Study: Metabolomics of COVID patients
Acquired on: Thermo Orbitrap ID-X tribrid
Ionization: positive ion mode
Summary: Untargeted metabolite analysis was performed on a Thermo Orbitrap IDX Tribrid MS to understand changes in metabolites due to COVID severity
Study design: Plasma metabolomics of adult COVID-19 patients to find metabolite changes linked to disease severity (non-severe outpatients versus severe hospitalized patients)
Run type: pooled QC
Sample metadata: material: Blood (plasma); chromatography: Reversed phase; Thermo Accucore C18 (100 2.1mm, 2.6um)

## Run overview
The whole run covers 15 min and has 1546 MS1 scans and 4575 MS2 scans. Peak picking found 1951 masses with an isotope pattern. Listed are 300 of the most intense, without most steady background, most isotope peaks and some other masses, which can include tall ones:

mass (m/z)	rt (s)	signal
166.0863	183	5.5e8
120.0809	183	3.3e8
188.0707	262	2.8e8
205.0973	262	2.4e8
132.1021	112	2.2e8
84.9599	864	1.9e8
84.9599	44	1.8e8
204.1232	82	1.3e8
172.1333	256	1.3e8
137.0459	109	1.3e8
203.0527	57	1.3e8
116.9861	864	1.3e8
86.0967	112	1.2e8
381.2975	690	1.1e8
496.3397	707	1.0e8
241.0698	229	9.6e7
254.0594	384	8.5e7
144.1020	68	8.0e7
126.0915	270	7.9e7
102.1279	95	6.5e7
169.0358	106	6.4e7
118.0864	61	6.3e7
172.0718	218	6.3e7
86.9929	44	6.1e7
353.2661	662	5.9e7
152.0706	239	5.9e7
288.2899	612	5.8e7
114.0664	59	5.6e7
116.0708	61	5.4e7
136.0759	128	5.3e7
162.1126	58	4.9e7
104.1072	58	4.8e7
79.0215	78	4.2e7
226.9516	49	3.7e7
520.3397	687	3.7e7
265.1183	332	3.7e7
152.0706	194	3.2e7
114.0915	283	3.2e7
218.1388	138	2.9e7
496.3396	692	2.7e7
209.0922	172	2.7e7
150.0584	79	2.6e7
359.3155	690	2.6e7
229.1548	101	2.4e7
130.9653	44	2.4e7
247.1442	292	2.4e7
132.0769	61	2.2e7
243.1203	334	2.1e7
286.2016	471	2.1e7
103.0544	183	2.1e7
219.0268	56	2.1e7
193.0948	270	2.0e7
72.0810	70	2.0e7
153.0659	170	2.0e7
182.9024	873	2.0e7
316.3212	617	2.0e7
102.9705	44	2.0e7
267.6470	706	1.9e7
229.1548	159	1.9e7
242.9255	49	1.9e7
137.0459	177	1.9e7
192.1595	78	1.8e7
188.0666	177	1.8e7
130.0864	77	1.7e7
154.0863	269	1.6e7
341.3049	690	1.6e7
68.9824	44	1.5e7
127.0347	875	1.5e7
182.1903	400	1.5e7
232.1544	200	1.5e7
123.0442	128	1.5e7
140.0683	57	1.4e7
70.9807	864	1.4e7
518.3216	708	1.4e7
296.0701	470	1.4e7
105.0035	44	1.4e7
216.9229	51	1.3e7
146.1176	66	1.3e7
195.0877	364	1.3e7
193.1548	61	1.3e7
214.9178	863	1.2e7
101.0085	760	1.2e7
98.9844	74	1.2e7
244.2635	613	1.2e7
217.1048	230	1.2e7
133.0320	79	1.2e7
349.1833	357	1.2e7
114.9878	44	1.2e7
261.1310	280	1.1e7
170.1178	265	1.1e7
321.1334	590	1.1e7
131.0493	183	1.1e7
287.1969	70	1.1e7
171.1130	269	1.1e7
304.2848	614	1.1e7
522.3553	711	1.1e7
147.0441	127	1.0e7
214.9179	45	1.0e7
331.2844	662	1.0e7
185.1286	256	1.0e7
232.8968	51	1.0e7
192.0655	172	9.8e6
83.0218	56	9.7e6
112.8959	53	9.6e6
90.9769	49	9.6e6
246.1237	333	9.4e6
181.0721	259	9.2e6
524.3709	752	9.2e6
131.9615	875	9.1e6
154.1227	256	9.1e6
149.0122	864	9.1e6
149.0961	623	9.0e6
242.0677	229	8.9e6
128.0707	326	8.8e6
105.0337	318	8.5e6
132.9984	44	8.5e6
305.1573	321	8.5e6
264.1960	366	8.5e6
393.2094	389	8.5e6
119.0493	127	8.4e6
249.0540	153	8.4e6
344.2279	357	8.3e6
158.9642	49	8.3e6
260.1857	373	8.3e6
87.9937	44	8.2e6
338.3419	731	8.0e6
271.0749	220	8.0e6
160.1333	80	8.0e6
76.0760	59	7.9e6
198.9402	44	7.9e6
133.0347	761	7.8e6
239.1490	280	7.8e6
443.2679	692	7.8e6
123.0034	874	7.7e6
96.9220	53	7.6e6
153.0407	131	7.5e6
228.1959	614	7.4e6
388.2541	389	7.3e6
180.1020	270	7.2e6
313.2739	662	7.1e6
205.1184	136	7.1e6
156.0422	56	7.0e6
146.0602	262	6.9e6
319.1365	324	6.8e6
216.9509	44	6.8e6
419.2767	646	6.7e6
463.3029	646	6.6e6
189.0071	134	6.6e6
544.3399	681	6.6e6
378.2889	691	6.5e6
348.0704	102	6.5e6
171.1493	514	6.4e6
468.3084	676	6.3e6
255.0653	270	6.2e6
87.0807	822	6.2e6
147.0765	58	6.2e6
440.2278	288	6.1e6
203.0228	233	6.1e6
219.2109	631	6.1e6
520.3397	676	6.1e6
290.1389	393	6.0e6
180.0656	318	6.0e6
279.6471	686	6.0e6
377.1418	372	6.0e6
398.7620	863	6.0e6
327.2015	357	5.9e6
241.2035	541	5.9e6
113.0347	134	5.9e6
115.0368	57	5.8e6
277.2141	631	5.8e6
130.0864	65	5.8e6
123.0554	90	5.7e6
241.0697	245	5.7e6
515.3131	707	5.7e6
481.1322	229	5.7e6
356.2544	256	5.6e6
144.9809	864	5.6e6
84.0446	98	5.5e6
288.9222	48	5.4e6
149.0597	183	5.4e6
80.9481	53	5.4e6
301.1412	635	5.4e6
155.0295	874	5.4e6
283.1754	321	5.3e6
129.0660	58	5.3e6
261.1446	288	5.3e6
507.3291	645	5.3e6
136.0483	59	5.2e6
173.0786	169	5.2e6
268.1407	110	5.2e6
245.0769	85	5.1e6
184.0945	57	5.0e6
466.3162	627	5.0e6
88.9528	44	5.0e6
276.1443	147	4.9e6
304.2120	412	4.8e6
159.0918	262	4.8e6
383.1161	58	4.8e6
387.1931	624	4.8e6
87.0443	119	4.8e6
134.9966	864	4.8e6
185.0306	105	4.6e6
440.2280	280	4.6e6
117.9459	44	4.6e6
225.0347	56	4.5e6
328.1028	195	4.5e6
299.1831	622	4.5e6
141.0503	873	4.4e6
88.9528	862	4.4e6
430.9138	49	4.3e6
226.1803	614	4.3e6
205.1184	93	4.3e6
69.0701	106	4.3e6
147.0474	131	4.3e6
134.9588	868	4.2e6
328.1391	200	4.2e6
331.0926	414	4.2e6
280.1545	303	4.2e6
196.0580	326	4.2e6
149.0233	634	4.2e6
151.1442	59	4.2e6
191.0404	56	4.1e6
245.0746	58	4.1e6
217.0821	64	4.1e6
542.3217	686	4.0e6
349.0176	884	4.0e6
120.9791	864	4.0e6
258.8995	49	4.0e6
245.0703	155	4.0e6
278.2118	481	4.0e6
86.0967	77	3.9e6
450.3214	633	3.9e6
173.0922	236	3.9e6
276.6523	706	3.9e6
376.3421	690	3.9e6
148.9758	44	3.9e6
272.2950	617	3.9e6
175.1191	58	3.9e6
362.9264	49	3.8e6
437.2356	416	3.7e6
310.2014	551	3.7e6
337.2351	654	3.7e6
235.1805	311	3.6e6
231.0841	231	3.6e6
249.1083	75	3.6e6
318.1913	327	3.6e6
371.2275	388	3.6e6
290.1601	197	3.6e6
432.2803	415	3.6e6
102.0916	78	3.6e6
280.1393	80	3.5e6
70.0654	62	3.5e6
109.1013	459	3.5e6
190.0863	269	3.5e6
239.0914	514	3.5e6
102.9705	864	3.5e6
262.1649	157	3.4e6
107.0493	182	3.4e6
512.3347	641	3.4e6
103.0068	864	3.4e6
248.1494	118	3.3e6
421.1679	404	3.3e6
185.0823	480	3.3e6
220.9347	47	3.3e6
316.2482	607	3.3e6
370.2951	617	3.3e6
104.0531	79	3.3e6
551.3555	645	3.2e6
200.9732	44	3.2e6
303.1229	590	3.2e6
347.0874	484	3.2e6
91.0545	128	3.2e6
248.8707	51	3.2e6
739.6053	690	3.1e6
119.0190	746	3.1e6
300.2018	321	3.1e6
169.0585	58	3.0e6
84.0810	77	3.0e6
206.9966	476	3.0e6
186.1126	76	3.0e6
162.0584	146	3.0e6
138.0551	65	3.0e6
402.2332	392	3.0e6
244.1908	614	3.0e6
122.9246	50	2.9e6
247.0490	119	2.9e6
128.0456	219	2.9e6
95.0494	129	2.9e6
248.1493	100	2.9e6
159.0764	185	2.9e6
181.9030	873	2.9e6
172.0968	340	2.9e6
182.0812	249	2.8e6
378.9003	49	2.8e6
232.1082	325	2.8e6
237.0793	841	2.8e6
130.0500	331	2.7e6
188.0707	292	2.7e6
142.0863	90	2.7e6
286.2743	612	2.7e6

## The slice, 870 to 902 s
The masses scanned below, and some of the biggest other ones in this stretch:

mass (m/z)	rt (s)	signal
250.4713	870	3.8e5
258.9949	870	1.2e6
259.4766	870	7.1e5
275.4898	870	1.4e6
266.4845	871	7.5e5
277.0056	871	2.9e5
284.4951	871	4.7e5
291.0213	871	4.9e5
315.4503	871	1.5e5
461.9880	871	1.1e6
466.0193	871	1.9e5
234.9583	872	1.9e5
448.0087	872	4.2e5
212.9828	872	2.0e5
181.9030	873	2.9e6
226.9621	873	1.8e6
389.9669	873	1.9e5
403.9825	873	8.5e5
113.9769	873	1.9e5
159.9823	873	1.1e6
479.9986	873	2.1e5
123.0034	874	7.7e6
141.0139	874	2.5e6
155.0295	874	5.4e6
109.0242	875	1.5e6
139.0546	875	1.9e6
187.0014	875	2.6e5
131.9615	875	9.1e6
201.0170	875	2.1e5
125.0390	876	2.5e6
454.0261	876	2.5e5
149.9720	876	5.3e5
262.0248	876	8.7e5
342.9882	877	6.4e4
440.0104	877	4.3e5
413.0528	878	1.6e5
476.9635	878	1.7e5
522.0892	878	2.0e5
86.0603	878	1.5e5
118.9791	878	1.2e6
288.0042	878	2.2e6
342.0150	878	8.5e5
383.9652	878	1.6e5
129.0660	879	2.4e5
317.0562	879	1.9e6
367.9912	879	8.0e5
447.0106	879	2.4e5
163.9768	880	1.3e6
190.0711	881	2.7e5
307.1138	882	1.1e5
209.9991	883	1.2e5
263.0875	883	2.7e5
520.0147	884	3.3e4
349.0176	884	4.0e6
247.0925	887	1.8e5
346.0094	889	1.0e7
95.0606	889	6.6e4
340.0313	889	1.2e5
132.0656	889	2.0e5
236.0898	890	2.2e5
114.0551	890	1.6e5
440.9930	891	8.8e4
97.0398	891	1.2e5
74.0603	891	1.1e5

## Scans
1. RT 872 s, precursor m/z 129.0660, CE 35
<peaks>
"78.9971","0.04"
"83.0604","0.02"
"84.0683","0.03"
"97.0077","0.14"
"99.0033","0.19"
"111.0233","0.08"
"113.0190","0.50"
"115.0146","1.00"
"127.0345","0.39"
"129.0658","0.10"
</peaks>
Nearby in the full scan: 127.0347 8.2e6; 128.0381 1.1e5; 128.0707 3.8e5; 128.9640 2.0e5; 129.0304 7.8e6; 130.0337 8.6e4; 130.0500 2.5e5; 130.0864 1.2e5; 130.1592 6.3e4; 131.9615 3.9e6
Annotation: Tentative composition C5H9N2O2+. Another ion of the same compound would help confirm this. Much of the strong signal is not assigned to this ion. The spectrum may be mixed.

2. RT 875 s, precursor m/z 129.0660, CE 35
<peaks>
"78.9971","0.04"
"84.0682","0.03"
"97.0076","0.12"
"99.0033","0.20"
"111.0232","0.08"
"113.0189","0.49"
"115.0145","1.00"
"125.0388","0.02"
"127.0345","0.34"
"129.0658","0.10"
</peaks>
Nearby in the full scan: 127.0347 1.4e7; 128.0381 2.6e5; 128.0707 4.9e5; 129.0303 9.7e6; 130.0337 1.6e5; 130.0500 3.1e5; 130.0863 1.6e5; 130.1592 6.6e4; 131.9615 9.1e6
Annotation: Tentative composition C5H9N2O2+. Another ion of the same compound would help confirm this. Much of the strong signal is not assigned to this ion. The spectrum may be mixed.

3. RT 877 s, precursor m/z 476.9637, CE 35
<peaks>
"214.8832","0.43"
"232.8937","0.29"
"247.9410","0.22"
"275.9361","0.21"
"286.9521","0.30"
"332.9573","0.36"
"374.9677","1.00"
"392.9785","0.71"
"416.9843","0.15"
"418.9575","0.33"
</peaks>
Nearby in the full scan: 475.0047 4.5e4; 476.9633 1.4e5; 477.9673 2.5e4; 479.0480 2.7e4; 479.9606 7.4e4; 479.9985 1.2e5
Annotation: Reads as inorganic or metal-containing ion. Estimated probability 0.65.

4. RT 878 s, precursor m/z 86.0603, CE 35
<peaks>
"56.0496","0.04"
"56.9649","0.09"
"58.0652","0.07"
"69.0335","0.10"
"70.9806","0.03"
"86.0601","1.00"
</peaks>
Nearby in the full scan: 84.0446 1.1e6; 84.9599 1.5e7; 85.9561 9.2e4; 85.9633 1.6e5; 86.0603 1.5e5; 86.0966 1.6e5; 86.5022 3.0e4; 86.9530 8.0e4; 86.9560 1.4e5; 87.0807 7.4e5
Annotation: Composition C4H8NO+; not identified further. May be an in-source fragment. Estimated probability 1.00.
Assigned peaks: 56.0496 C3H6N+; 58.0652 C3H8N+; 69.0335 C4H5O+; 86.0601 precursor

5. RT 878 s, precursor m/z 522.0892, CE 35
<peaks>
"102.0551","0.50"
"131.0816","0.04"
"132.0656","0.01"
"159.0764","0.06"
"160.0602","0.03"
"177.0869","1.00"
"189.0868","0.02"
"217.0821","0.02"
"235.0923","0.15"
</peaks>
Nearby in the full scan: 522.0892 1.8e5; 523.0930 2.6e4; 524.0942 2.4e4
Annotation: Low-mass fragments fit 159.0764 C6H11N2O3+, 102.0551 C4H8NO2+. Formula candidates: C14H26N3O14P2+ 0.40. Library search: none.

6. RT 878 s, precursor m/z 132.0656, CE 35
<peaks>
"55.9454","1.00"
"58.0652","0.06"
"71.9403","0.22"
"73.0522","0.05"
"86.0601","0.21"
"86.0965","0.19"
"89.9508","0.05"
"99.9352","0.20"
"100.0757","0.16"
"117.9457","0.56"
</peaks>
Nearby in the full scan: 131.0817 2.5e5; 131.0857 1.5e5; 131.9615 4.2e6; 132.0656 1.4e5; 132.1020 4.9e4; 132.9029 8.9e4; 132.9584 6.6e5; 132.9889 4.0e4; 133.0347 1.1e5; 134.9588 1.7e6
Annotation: Tentative composition C5H10NO3+. May be an in-source fragment. Much of the strong signal is not assigned to this ion. The spectrum may be mixed.

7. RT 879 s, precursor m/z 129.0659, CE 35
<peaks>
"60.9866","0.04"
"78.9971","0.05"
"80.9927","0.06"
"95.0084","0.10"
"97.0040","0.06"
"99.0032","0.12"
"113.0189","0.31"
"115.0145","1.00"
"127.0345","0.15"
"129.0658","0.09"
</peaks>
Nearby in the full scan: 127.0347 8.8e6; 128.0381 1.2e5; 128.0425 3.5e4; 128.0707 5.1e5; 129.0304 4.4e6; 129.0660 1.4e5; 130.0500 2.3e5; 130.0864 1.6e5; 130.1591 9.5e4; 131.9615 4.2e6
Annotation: Tentative composition C5H9N2O2+. Another ion of the same compound would help confirm this. Much of the strong signal is not assigned to this ion. The spectrum may be mixed.

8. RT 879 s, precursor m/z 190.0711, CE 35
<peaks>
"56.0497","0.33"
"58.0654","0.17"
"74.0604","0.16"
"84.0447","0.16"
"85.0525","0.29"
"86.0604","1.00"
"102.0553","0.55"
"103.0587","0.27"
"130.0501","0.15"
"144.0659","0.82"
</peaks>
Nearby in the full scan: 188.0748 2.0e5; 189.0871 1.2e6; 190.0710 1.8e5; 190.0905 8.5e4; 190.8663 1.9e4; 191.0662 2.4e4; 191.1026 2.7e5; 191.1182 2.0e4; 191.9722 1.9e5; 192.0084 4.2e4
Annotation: Composition C7H12NO5+; not identified further. Estimated probability 0.99.
Assigned peaks: 56.0497 C3H6N+; 58.0654 C3H8N+; 74.0604 C3H8NO+; 84.0447 C4H6NO+; 86.0604 C4H8NO+; 102.0553 C4H8NO2+; 130.0501 C5H8NO3+; 144.0659 C6H10NO3+

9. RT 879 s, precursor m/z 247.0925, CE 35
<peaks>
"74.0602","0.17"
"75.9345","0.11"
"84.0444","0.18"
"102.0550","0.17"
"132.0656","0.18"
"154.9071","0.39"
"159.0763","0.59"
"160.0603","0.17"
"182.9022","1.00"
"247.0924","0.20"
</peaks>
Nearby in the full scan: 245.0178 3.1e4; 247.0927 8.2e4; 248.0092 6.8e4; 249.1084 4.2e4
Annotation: Composition C9H15N2O6+; not identified further. A better scan would help confirm this.

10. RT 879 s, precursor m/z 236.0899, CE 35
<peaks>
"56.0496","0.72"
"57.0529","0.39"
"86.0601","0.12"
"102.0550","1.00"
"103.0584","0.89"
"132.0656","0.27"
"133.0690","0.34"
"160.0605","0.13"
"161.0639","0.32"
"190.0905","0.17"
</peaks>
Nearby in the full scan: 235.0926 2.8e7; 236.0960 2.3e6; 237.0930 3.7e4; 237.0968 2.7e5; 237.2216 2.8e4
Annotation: Low-mass fragments fit 160.0605 C6H10NO4+, 132.0656 C5H10NO3+, 102.0550 C4H8NO2+, 86.0601 C4H8NO+, 56.0496 C3H6N+. No confident formula. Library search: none. The spectrum may be mixed.

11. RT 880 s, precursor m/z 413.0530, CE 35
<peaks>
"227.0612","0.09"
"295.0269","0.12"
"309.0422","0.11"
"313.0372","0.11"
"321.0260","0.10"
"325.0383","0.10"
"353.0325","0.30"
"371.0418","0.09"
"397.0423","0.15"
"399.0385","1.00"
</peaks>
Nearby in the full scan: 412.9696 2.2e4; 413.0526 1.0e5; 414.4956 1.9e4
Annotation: Precursor loses C2H4O2 to 353.0325. No confident formula. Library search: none.

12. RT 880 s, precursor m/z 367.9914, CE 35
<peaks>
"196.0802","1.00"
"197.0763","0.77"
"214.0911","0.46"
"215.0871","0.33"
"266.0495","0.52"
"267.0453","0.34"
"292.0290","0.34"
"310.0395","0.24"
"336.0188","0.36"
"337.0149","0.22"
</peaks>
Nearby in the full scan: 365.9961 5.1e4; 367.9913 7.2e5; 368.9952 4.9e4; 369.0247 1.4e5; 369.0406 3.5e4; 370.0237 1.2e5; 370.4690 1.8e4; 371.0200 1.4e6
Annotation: Probably not a sample metabolite as such: iron adduct ion, FeC9H14NO11+. A better scan would help confirm this. Estimated probability 0.82.

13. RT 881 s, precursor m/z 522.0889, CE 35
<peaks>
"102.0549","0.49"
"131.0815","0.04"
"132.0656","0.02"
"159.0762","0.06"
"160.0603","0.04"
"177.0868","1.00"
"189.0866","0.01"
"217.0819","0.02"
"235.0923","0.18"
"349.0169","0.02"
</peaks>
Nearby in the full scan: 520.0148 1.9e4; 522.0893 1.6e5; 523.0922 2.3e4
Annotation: Formula candidates: C14H26N3O14P2+ 0.67. If right, neutral C14H25N3O14P2, [M+H]+. Under C14H26N3O14P2+: assigned ions: 235.0923 C8H15N2O6+, 177.0868 C6H13N2O4+, 159.0762 C6H11N2O3+, 131.0815 C5H11N2O2+, 102.0549 C4H8NO2+. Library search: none.

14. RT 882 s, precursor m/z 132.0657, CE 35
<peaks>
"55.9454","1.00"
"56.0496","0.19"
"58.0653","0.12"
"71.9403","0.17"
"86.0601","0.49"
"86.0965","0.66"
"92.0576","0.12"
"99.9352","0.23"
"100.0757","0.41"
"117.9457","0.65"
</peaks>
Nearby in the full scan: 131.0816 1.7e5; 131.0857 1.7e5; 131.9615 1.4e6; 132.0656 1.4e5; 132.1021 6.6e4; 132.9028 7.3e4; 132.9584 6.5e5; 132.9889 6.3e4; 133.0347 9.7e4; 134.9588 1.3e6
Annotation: Tentative composition C5H10NO3+. May be an in-source fragment. Much of the strong signal is not assigned to this ion. The spectrum may be mixed.

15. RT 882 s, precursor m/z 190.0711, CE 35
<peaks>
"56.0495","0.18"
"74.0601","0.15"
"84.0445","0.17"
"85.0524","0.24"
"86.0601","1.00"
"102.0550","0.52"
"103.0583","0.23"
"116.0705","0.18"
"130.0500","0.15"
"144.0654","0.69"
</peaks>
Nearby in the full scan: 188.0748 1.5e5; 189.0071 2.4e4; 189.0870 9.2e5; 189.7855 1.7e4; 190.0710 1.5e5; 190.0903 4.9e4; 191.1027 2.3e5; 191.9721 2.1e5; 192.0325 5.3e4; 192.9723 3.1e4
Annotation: Composition C7H12NO5+; not identified further. Estimated probability 0.99.
Assigned peaks: 56.0495 C3H6N+; 74.0601 C3H8NO+; 84.0445 C4H6NO+; 86.0601 C4H8NO+; 102.0550 C4H8NO2+; 116.0705 C5H10NO2+; 130.0500 C5H8NO3+; 144.0654 C6H10NO3+

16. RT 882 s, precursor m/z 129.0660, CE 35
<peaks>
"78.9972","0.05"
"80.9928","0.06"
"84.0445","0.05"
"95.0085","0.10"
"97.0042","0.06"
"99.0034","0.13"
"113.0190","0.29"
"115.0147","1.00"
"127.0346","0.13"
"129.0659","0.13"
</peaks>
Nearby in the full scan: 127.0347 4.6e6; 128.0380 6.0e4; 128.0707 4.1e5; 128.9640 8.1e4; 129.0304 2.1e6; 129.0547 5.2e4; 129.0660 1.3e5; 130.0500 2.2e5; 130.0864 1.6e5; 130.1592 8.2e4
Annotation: Tentative composition C5H9N2O2+. Much of the strong signal is not assigned to this ion. The spectrum may be mixed.

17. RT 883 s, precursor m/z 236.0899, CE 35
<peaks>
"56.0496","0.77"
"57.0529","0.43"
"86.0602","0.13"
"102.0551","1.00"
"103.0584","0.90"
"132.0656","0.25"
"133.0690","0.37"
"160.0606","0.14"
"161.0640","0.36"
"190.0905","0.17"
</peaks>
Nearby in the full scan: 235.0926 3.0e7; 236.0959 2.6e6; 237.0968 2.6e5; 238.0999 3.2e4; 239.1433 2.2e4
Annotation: Low-mass fragments fit 160.0606 C6H10NO4+, 132.0656 C5H10NO3+, 102.0551 C4H8NO2+, 86.0602 C4H8NO+, 56.0496 C3H6N+. No confident formula. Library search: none. The spectrum may be mixed.

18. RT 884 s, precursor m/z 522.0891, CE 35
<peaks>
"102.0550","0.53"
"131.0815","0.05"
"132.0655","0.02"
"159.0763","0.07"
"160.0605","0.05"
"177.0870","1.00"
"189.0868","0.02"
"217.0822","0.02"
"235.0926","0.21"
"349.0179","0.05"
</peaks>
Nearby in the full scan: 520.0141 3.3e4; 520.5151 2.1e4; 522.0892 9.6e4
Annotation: Low-mass fragments fit 159.0763 C6H11N2O3+, 102.0550 C4H8NO2+. No confident formula. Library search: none.

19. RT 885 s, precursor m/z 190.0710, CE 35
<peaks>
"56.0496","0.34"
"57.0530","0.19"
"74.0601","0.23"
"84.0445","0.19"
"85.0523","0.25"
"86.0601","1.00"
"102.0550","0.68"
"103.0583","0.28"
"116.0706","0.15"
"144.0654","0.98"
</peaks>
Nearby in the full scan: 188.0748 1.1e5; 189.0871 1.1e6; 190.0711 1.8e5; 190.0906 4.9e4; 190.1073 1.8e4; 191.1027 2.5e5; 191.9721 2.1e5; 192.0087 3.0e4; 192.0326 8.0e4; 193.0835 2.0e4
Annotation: Composition C7H12NO5+; not identified further. Estimated probability 0.99.
Assigned peaks: 56.0496 C3H6N+; 74.0601 C3H8NO+; 84.0445 C4H6NO+; 86.0601 C4H8NO+; 102.0550 C4H8NO2+; 116.0706 C5H10NO2+; 144.0654 C6H10NO3+

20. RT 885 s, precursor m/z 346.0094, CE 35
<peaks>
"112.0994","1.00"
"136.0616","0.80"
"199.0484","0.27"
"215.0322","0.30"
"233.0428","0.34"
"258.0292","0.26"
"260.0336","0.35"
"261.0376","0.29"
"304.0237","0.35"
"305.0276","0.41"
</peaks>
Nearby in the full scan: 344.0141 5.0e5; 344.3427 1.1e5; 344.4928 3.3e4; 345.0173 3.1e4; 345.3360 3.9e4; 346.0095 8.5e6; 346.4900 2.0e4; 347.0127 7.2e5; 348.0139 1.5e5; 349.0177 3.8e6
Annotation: Probably not a sample metabolite as such: iron adduct ion, FeC11H13N3O5Na+. Estimated probability 0.67.

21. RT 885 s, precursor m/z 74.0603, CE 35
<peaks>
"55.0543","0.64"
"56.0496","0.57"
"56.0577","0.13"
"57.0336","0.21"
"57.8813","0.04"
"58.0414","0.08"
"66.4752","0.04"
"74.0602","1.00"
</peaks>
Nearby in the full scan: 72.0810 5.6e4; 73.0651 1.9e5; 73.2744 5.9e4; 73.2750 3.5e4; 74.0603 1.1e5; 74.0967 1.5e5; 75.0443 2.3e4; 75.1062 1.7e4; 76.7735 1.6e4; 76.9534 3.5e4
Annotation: C3H8NO+; most likely C3H7NO as [M+H]+. No structure assigned. Estimated probability 0.89. The spectrum may be mixed.
Candidates for C3H7NO [M+H]+, with the chance of each: Aminoacetone, CC(=O)CN 23%; Propanamide, CCC(N)=O 4%; 3-Aminopropanal, NCCC=O 3%; not listed 70%
Assigned peaks: 56.0496 C3H6N+; 57.0336 C3H5O+; 74.0602 precursor

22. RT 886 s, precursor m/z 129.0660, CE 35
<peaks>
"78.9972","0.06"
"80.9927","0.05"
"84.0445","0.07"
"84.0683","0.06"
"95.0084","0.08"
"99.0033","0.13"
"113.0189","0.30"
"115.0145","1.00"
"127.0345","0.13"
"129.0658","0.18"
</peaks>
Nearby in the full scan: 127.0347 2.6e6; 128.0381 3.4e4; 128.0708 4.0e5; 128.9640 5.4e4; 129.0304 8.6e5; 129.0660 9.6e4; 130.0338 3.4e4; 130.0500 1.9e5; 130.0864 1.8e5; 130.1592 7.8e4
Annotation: Tentative composition C5H9N2O2+. Another ion of the same compound would help confirm this. Much of the strong signal is not assigned to this ion. The spectrum may be mixed.

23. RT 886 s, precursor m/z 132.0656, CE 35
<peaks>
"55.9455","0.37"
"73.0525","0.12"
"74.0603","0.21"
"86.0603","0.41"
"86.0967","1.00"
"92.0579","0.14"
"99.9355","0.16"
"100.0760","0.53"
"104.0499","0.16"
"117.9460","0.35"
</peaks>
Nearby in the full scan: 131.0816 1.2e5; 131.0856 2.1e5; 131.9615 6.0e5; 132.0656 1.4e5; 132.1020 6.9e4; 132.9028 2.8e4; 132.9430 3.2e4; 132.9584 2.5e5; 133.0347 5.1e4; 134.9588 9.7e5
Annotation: Composition C5H10NO3+; not identified further. Another ion of the same compound would help confirm this. Much of the strong signal is not assigned to this ion. The spectrum may be mixed.

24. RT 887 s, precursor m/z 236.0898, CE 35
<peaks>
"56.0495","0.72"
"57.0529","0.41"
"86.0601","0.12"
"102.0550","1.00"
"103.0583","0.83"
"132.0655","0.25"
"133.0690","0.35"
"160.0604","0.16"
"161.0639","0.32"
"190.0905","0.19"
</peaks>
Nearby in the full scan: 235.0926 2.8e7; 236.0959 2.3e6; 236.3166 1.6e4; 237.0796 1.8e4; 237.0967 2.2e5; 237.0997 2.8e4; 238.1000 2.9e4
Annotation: Low-mass fragments fit 160.0604 C6H10NO4+, 132.0655 C5H10NO3+, 102.0550 C4H8NO2+, 86.0601 C4H8NO+, 56.0495 C3H6N+. No confident formula. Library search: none. The spectrum may be mixed.

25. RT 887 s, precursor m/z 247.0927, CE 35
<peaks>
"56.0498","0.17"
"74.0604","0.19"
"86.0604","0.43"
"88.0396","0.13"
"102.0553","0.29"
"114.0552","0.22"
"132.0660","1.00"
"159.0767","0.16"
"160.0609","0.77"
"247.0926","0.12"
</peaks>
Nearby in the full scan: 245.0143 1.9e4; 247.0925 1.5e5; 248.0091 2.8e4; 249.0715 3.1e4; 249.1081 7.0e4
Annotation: Composition C9H15N2O6+; not identified further. Estimated probability 1.00. Class: Carboxylic acids and derivatives.
Candidates, with the chance of each: O=C(O)CN(CO)CCN(CC(=O)O)CC(=O)O as [M+H-H2O]+ 17%; C=[N+](CCN(CC(=O)O)CC(=O)O)CC(=O)O as [M]+ 6%; not listed 77%
Assigned peaks: 56.0498 C3H6N+; 74.0604 C3H8NO+; 86.0604 C4H8NO+; 88.0396 C3H6NO2+; 102.0553 C4H8NO2+; 114.0552 C5H8NO2+; 132.0660 C5H10NO3+; 159.0767 C6H11N2O3+; 160.0609 C6H10NO4+; 247.0926 precursor

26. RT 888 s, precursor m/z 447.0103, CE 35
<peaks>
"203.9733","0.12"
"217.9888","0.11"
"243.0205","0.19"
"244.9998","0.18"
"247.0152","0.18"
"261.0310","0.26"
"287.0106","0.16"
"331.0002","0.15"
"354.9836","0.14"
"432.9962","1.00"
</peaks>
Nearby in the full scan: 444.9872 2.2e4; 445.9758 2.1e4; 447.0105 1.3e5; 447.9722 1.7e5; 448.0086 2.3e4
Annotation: Formula candidates: C13H13N4O10P2+ 0.25. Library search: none.

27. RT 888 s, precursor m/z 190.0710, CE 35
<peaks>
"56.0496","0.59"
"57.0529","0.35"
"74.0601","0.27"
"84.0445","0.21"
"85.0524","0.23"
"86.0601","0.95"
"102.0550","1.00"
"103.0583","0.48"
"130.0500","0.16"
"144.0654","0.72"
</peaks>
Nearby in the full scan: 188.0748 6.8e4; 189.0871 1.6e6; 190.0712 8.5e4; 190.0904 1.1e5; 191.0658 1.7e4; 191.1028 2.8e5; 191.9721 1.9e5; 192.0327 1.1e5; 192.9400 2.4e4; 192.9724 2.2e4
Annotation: Composition C7H12NO5+; not identified further. Estimated probability 0.99.
Assigned peaks: 56.0496 C3H6N+; 74.0601 C3H8NO+; 84.0445 C4H6NO+; 86.0601 C4H8NO+; 102.0550 C4H8NO2+; 130.0500 C5H8NO3+; 144.0654 C6H10NO3+

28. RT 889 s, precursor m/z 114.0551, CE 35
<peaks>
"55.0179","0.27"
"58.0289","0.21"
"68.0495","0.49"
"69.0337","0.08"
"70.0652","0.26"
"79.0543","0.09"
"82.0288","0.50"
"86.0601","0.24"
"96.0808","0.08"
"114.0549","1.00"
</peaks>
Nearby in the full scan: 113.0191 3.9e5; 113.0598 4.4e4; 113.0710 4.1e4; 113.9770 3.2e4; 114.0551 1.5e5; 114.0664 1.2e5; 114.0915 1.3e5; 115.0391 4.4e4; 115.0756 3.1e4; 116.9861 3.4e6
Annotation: C5H8NO2+; most likely C5H7NO2 as [M+H]+. No structure assigned. Estimated probability 0.71. The spectrum may be mixed.
Assigned peaks: 55.0179 C3H3O+; 58.0289 C2H4NO+; 68.0495 C4H6N+; 69.0337 C4H5O+; 70.0652 C4H8N+; 82.0288 C4H4NO+; 86.0601 C4H8NO+; 114.0549 precursor

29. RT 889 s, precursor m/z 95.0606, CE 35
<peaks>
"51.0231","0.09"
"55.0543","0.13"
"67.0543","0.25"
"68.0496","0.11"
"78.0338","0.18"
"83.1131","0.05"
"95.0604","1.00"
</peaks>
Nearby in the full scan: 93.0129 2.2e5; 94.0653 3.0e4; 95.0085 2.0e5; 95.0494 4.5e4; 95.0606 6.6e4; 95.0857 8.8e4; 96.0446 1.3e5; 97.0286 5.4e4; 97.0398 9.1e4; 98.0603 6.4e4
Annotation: C5H7N2+; most likely C5H6N2 as [M+H]+. No structure assigned. Estimated probability 0.79. The spectrum may be mixed.
Candidates for C5H6N2 [M+H]+, with the chance of each: 2-methylpyrazine, Cc1cnccn1 17%; 3-Pyridinamine, Nc1cccnc1 4%; not listed 79%
Assigned peaks: 51.0231 C4H3+; 55.0543 C4H7+; 68.0496 C4H6N+; 78.0338 C5H4N+; 95.0604 precursor

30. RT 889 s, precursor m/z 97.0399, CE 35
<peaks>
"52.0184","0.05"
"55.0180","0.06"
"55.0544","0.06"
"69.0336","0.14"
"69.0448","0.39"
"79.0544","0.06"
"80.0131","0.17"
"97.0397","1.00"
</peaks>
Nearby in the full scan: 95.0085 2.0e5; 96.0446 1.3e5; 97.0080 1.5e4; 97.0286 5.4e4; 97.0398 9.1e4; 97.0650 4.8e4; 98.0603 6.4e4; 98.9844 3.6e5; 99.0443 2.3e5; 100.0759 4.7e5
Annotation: Tentative composition C4H5N2O+. May be an in-source fragment. Estimated probability 0.78. The spectrum may be mixed.
Assigned peaks: 52.0184 C3H2N+; 55.0180 C3H3O+; 69.0448 C3H5N2+; 80.0131 C4H2NO+; 97.0397 precursor

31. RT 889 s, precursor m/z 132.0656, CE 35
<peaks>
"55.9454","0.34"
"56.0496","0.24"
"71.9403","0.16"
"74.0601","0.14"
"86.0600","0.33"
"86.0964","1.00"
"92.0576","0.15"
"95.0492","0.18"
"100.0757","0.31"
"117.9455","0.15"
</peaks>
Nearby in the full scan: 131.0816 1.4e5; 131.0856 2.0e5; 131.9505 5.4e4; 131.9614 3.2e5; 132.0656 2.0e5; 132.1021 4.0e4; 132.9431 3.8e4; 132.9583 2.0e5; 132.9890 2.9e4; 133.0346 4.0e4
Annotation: C5H10NO3+; most likely C5H9NO3 as [M+H]+. No structure assigned. Much of the strong signal is not assigned to this ion. The spectrum may be mixed.

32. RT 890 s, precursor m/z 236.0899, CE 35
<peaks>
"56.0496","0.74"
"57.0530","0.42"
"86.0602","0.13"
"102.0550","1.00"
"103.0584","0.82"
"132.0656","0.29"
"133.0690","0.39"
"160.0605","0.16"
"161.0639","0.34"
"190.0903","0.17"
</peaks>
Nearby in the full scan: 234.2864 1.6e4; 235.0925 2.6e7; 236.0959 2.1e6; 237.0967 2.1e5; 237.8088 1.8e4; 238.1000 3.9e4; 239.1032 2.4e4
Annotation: Low-mass fragments fit 160.0605 C6H10NO4+, 132.0656 C5H10NO3+, 102.0550 C4H8NO2+, 86.0602 C4H8NO+, 56.0496 C3H6N+. No confident formula. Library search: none. The spectrum may be mixed.

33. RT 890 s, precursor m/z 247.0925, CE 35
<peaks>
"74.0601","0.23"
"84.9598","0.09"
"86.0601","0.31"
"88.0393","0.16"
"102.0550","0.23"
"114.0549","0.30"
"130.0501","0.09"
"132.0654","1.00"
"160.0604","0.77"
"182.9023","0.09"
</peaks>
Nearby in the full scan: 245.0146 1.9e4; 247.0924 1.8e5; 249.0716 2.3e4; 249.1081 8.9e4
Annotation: Composition C9H15N2O6+; not identified further. Estimated probability 1.00. Class: Carboxylic acids and derivatives.
Candidates, with the chance of each: O=C(O)CN(CO)CCN(CC(=O)O)CC(=O)O as [M+H-H2O]+ 17%; C=[N+](CCN(CC(=O)O)CC(=O)O)CC(=O)O as [M]+ 6%; not listed 77%
Assigned peaks: 74.0601 C3H8NO+; 86.0601 C4H8NO+; 88.0393 C3H6NO2+; 102.0550 C4H8NO2+; 114.0549 C5H8NO2+; 130.0501 C5H8NO3+; 132.0654 C5H10NO3+; 160.0604 C6H10NO4+

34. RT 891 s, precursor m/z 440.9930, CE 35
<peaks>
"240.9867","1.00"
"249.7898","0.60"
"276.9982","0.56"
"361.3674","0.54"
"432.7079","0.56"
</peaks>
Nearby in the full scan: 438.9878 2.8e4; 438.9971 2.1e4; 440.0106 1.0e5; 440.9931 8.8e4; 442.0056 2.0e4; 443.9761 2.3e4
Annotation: Reads as inorganic or metal-containing ion. Estimated probability 0.65.

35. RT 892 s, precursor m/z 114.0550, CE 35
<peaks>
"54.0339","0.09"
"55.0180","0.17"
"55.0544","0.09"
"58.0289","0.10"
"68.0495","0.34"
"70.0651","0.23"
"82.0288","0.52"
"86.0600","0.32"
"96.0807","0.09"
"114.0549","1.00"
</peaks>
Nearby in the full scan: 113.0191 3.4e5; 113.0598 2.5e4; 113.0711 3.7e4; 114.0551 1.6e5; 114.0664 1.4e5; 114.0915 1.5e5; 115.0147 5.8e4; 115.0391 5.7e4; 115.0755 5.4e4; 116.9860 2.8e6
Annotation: Composition C5H8NO2+; not identified further. Estimated probability 1.00.
Assigned peaks: 54.0339 C3H4N+; 55.0180 C3H3O+; 55.0544 C4H7+; 58.0289 C2H4NO+; 68.0495 C4H6N+; 70.0651 C4H8N+; 82.0288 C4H4NO+; 86.0600 C4H8NO+; 114.0549 precursor

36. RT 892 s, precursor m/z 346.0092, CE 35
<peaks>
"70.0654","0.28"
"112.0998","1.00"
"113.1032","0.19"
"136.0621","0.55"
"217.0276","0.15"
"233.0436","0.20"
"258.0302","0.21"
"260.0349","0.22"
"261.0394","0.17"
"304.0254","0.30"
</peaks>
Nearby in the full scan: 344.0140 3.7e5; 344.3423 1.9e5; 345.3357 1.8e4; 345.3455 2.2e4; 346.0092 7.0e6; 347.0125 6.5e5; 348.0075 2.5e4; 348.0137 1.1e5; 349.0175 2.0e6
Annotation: Probably not a sample metabolite as such: iron adduct ion, FeC11H13N3O5Na+. Estimated probability 0.67.

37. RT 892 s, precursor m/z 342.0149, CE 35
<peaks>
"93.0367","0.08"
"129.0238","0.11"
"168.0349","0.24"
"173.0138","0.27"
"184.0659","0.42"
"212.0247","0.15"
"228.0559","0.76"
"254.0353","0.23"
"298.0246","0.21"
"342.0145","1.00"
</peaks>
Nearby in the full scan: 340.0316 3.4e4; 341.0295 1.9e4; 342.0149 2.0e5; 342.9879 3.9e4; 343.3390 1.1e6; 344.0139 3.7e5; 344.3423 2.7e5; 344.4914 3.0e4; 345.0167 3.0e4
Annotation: Precursor loses CO2 to 298.0246. No confident formula. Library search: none.

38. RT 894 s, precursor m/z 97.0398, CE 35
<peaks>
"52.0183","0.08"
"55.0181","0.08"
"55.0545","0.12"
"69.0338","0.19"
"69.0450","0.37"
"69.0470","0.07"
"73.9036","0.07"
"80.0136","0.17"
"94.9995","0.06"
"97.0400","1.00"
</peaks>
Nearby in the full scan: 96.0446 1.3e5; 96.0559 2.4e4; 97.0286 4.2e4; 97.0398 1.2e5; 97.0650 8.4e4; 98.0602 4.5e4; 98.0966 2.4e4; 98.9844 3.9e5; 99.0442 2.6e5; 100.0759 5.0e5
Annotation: Tentative composition C4H5N2O+. May be an in-source fragment. Estimated probability 0.81. The spectrum may be mixed.
Assigned peaks: 52.0183 C3H2N+; 55.0181 C3H3O+; 69.0450 C3H5N2+; 80.0136 C4H2NO+; 97.0400 precursor

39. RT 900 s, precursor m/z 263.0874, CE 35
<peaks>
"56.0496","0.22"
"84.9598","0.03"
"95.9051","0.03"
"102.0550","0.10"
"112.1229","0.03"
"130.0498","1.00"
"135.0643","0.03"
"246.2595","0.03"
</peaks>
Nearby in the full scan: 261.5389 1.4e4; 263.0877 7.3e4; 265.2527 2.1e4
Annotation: C9H15N2O7+; most likely C9H14N2O7 as [M+H]+. No structure assigned. Estimated probability 0.96. Class: Carboxylic acids and derivatives.
Candidates for C9H14N2O7 [M+H]+, with the chance of each: O=CN(CCN(CC(=O)O)CC(=O)O)CC(=O)O (in silico) 21%; not listed 79%
Assigned peaks: 56.0496 C3H6N+; 102.0550 C4H8NO2+; 130.0498 C5H8NO3+

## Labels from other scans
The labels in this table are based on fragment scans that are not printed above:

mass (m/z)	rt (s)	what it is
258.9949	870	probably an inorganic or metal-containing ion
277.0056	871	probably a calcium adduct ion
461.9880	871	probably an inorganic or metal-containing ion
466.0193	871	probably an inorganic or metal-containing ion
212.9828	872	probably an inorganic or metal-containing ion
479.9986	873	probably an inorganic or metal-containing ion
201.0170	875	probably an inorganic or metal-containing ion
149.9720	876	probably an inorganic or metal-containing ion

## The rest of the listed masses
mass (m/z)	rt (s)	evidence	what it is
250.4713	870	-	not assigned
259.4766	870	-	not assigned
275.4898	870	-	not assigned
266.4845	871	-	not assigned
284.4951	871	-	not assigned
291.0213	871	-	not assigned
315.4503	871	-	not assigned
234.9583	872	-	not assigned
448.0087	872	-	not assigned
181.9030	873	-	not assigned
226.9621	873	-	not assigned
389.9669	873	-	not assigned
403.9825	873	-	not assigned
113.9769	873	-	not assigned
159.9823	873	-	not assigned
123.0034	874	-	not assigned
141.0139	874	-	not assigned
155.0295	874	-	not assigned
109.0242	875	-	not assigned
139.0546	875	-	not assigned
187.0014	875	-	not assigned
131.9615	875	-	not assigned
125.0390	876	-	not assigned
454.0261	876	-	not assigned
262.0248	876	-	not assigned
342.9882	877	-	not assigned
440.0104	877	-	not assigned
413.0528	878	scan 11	not assigned
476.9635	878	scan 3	probably an inorganic or metal-containing ion
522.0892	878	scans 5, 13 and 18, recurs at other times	not assigned (perhaps background, or a peak's tail)
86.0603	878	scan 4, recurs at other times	C4H8NO+ (perhaps background, or a peak's tail)
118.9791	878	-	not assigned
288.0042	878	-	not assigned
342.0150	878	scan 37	not assigned
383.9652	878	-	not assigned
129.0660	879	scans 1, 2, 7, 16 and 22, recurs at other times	tentatively C5H9N2O2+ (the spectrum may be mixed) (perhaps background, or a peak's tail)
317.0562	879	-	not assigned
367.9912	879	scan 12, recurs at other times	probably an iron adduct ion (perhaps background, or a peak's tail)
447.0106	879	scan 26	not assigned
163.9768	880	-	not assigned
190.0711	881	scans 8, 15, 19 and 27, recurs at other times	C7H12NO5+ (perhaps background, or a peak's tail)
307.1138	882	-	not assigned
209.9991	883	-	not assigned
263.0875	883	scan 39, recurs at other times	probably C9H14N2O7 [M+H]+ (perhaps background, or a peak's tail)
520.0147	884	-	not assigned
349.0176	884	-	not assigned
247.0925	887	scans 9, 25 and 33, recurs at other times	probably C9H15N2O6+ (perhaps background, or a peak's tail)
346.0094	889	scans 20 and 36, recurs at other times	probably an iron adduct ion (perhaps background, or a peak's tail)
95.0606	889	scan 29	probably C5H6N2 [M+H]+ (the spectrum may be mixed)
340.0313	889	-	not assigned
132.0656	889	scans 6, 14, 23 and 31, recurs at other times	probably C5H9NO3 [M+H]+ (the spectrum may be mixed) (perhaps background, or a peak's tail)
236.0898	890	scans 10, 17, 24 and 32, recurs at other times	not assigned (perhaps background, or a peak's tail)
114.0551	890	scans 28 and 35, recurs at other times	probably C5H7NO2 [M+H]+ (the spectrum may be mixed) (perhaps background, or a peak's tail)
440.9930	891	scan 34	probably an inorganic or metal-containing ion
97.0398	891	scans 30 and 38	tentatively C4H5N2O+ (the spectrum may be mixed)
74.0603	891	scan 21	probably C3H7NO [M+H]+ (the spectrum may be mixed)